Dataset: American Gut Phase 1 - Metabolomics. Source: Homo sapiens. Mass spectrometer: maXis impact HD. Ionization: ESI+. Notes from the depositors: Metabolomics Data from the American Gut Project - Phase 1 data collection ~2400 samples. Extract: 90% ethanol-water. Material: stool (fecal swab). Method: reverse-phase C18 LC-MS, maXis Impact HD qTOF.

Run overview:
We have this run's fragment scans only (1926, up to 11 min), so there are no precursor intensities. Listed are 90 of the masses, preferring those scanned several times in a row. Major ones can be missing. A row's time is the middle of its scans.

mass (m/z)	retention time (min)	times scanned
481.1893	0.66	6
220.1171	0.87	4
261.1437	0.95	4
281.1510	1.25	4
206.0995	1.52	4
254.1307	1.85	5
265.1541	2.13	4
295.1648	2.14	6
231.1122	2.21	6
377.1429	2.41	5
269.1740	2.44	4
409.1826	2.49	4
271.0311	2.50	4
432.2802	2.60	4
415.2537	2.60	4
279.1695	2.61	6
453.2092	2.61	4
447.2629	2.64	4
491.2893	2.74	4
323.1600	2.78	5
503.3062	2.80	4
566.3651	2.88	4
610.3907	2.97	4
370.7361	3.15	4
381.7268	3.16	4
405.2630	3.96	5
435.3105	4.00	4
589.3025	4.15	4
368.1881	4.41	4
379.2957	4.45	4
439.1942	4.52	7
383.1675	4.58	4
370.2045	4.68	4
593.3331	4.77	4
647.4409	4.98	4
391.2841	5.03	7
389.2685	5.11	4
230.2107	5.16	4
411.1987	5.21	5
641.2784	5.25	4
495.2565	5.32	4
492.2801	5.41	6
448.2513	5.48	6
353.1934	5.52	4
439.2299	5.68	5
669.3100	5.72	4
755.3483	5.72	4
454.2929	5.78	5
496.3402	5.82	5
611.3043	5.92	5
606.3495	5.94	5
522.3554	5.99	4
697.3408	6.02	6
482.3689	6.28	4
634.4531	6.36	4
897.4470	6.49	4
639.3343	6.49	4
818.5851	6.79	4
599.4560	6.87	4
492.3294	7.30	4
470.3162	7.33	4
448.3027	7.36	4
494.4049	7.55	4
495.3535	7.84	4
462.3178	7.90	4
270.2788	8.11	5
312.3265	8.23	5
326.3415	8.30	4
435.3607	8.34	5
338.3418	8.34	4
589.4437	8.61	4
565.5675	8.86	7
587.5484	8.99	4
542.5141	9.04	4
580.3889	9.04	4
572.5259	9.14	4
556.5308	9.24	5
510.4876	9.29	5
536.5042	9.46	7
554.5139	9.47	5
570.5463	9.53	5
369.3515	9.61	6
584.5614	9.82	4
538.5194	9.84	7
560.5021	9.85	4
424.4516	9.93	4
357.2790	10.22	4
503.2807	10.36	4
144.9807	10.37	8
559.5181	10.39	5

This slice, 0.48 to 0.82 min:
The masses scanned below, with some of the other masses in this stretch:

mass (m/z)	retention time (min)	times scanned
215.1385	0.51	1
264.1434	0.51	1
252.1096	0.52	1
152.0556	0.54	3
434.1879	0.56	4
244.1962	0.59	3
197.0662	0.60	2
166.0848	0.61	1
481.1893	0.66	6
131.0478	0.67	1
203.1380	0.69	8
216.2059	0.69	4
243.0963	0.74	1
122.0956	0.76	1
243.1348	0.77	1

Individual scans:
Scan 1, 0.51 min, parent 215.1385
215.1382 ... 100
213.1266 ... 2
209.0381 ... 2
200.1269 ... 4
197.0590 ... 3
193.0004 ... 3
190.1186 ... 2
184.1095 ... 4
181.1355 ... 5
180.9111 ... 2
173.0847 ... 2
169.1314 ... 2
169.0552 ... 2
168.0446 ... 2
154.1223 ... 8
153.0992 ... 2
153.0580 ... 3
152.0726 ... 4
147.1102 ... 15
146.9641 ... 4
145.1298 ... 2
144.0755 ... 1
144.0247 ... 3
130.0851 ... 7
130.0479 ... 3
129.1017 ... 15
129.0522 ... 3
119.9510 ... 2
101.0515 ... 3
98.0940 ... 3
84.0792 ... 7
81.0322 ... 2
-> Ion C10H19N2O3+, likely [M+H]+ of C10H18N2O3; structure open.

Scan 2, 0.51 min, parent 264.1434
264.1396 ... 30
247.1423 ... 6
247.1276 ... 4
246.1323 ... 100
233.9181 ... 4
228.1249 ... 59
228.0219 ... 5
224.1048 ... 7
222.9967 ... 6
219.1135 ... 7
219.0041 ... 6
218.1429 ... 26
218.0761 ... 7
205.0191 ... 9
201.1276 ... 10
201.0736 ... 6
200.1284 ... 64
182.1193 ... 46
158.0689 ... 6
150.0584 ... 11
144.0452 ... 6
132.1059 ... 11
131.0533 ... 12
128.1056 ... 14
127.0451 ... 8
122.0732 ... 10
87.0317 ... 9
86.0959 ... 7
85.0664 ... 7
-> Ion C11H22NO6+, likely [M+H]+ of C11H21NO6; structure open. Estimated probability 0.92. Class: Carboxylic acids and derivatives. This scan alone may not settle the call.
Peaks:
  246.1323 C11H20NO5+ (loss of H2O)
  200.1284 C10H18NO3+ (loss of CH2O2 + H2O)
  128.1056 C7H14NO+
  86.0959 C5H12N+
Possible structures for C11H21NO6 [M+H]+ (probability):
  CC(C)CC(NCC(=O)C(O)C(O)CO)C(=O)O, p=0.17
  CC(C)CC(NCC1(O)OCC(O)C1O)C(=O)O (in silico), p=0.05
  none of these, p=0.78

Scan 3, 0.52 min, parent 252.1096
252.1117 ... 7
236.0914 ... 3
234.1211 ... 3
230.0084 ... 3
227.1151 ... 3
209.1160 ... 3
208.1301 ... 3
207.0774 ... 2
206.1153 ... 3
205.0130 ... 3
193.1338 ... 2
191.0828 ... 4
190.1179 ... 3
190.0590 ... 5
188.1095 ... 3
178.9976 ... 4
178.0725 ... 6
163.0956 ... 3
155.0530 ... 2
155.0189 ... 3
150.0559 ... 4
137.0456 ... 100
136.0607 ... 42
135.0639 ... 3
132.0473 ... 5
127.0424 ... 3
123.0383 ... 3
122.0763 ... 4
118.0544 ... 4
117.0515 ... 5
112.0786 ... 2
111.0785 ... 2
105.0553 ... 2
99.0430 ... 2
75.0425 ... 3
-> Tentative composition C10H14N5O3+. Estimated probability 0.59.
Peaks:
  178.0725 C7H8N5O+ (loss of C3H6O2)
  137.0456 C5H5N4O+
  136.0607 C5H6N5+

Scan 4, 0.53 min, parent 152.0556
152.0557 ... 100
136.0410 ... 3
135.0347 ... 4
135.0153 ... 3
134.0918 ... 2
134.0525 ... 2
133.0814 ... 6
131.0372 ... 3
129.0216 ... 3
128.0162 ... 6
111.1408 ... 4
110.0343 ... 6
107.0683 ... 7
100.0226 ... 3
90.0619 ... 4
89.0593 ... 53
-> Composition C5H6N5O+; not identified further.

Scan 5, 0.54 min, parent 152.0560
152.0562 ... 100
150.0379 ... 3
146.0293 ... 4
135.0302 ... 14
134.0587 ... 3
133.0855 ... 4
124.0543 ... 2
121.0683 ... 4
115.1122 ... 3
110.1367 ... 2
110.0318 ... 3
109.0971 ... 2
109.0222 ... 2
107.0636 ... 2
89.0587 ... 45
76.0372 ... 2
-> Composition C5H6N5O+; not identified further.

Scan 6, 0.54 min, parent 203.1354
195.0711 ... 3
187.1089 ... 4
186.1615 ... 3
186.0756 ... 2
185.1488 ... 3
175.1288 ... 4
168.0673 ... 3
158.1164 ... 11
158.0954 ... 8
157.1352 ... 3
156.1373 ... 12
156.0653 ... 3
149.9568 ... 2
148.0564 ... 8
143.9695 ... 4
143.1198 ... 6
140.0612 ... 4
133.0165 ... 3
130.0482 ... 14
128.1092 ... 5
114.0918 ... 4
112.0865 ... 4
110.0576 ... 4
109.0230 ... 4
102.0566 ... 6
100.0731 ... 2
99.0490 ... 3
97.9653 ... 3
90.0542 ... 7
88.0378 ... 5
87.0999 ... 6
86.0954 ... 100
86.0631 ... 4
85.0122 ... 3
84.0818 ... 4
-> Unassigned.

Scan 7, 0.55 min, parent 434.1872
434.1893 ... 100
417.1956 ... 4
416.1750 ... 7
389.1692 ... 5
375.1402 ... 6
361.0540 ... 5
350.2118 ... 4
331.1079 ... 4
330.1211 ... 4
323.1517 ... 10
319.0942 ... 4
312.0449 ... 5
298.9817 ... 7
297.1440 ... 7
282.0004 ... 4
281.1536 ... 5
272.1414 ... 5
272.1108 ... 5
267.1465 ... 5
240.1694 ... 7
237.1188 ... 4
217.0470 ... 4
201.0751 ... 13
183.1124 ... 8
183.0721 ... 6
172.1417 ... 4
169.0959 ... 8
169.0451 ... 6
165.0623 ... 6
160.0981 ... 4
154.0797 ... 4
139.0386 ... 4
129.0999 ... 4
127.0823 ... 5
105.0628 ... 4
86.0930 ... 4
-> Precursor loses H2O to 416.1750.

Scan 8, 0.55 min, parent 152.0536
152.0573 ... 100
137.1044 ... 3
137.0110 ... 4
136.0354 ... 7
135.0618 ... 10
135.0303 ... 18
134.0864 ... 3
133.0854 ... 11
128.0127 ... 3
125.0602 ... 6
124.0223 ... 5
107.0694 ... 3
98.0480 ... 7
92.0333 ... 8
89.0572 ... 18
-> Precursor loses C2H4 to 124.0223, C2H4O2 to 92.0333.

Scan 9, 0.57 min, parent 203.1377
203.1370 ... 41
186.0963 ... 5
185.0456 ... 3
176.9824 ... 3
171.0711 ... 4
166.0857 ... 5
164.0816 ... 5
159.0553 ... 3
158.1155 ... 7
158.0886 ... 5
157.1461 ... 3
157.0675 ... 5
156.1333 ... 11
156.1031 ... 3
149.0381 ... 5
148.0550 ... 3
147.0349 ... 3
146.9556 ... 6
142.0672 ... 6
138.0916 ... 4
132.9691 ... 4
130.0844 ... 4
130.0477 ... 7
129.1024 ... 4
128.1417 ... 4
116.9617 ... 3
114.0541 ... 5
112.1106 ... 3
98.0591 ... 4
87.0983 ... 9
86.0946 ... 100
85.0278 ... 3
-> Composition C9H19N2O3+; not identified further. This scan alone may not settle the call. Some main peaks are unassigned, so the spectrum may be mixed.

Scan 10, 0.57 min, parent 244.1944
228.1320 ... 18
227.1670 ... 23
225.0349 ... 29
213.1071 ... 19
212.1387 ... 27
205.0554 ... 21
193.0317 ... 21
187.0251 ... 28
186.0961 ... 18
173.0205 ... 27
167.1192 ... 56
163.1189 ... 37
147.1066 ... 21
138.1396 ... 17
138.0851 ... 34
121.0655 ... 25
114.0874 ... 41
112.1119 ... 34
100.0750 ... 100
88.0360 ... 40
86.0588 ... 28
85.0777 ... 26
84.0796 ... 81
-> Precursor loses NH3 to 227.1670.

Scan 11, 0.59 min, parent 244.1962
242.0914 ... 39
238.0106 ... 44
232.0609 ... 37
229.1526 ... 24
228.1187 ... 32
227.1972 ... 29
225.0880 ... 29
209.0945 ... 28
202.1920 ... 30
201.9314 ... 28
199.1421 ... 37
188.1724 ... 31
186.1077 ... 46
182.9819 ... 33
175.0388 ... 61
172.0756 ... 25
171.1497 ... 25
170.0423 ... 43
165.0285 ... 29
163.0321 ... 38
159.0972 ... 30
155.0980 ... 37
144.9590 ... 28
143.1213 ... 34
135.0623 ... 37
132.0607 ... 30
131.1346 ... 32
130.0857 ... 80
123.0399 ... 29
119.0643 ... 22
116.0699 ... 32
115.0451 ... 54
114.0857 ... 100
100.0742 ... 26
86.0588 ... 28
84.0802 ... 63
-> Unassigned.

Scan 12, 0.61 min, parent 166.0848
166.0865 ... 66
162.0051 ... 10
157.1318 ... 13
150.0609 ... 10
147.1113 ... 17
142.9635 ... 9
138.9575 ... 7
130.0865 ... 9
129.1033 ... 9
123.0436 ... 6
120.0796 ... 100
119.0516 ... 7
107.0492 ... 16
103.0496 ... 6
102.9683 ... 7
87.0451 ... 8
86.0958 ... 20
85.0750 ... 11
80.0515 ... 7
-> Precursor loses CH2O2 to 120.0796. Small ions: 130.0865 C6H12NO2+, 120.0796 C8H10N+, 107.0492 C7H7O+, 86.0958 C5H12N+, 85.0750 C4H9N2+. Often a marker: 120.0796 (phenylalanine immonium), 86.0958 (leucine or isoleucine immonium); isomers are possible.

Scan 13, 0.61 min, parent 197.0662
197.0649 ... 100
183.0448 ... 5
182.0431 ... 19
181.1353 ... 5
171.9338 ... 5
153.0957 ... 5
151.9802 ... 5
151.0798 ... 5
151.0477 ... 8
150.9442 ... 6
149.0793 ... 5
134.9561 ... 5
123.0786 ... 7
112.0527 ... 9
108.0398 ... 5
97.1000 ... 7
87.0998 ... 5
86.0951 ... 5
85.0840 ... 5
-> Small ions: 86.0951 C5H12N+. Often a marker: 86.0951 (leucine or isoleucine immonium); isomers are possible.

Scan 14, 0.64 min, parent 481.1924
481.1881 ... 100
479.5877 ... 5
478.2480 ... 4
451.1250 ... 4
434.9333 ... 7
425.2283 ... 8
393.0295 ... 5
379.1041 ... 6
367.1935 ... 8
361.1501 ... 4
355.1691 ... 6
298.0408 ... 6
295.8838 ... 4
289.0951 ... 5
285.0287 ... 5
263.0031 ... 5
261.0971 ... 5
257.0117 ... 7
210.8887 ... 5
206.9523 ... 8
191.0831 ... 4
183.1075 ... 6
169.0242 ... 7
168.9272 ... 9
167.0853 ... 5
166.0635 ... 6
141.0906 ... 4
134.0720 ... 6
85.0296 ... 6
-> Tentative composition C21H29N4O9+. Another ion of the same compound would help confirm this.

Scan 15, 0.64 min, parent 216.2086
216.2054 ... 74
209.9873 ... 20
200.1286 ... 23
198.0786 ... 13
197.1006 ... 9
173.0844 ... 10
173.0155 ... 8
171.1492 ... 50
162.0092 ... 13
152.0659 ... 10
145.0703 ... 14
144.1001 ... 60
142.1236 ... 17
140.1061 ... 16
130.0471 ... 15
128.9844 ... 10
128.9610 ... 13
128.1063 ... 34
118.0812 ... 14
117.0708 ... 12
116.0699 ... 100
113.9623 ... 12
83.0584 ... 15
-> Precursor loses C2H7N to 171.1492. Small ions: 171.1492 C9H19N2O+.

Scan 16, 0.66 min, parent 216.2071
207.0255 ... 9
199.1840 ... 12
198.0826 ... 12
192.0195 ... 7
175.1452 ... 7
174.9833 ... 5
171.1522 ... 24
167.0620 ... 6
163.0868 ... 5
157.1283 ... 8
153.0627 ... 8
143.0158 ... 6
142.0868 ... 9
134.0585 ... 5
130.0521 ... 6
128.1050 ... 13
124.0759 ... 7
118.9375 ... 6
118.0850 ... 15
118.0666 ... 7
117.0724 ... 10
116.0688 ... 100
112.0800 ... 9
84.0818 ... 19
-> No confident match or formula.

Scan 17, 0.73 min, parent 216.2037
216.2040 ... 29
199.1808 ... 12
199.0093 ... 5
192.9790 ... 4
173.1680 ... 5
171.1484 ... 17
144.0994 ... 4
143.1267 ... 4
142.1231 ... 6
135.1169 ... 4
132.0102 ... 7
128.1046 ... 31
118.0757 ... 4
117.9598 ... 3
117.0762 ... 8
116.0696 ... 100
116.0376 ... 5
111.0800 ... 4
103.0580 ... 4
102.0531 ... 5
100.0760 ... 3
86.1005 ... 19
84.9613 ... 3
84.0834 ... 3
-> No confident match or formula.

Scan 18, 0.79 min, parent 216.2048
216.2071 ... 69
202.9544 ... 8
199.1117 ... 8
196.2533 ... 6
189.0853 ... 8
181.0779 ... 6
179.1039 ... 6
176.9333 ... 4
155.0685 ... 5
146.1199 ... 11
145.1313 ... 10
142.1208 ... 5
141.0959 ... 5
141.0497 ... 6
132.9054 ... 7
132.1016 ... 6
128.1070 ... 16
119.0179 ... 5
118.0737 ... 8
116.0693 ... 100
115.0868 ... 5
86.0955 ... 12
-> Small ions: 86.0955 C5H12N+.

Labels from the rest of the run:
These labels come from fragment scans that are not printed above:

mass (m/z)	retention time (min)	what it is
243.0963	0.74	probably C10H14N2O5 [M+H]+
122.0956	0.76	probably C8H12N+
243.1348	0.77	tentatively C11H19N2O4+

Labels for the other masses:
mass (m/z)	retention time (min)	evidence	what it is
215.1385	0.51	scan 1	probably C10H18N2O3 [M+H]+
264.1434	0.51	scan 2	probably C11H21NO6 [M+H]+
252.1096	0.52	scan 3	tentatively C10H14N5O3+
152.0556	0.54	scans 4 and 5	probably C5H6N5O+
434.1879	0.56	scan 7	unknown
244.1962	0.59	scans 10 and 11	unknown
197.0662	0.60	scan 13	unknown
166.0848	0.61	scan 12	unknown
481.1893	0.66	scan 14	tentatively C21H29N4O9+
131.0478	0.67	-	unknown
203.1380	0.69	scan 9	probably C9H19N2O3+ (the spectrum may be mixed)
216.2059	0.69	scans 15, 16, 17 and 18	unknown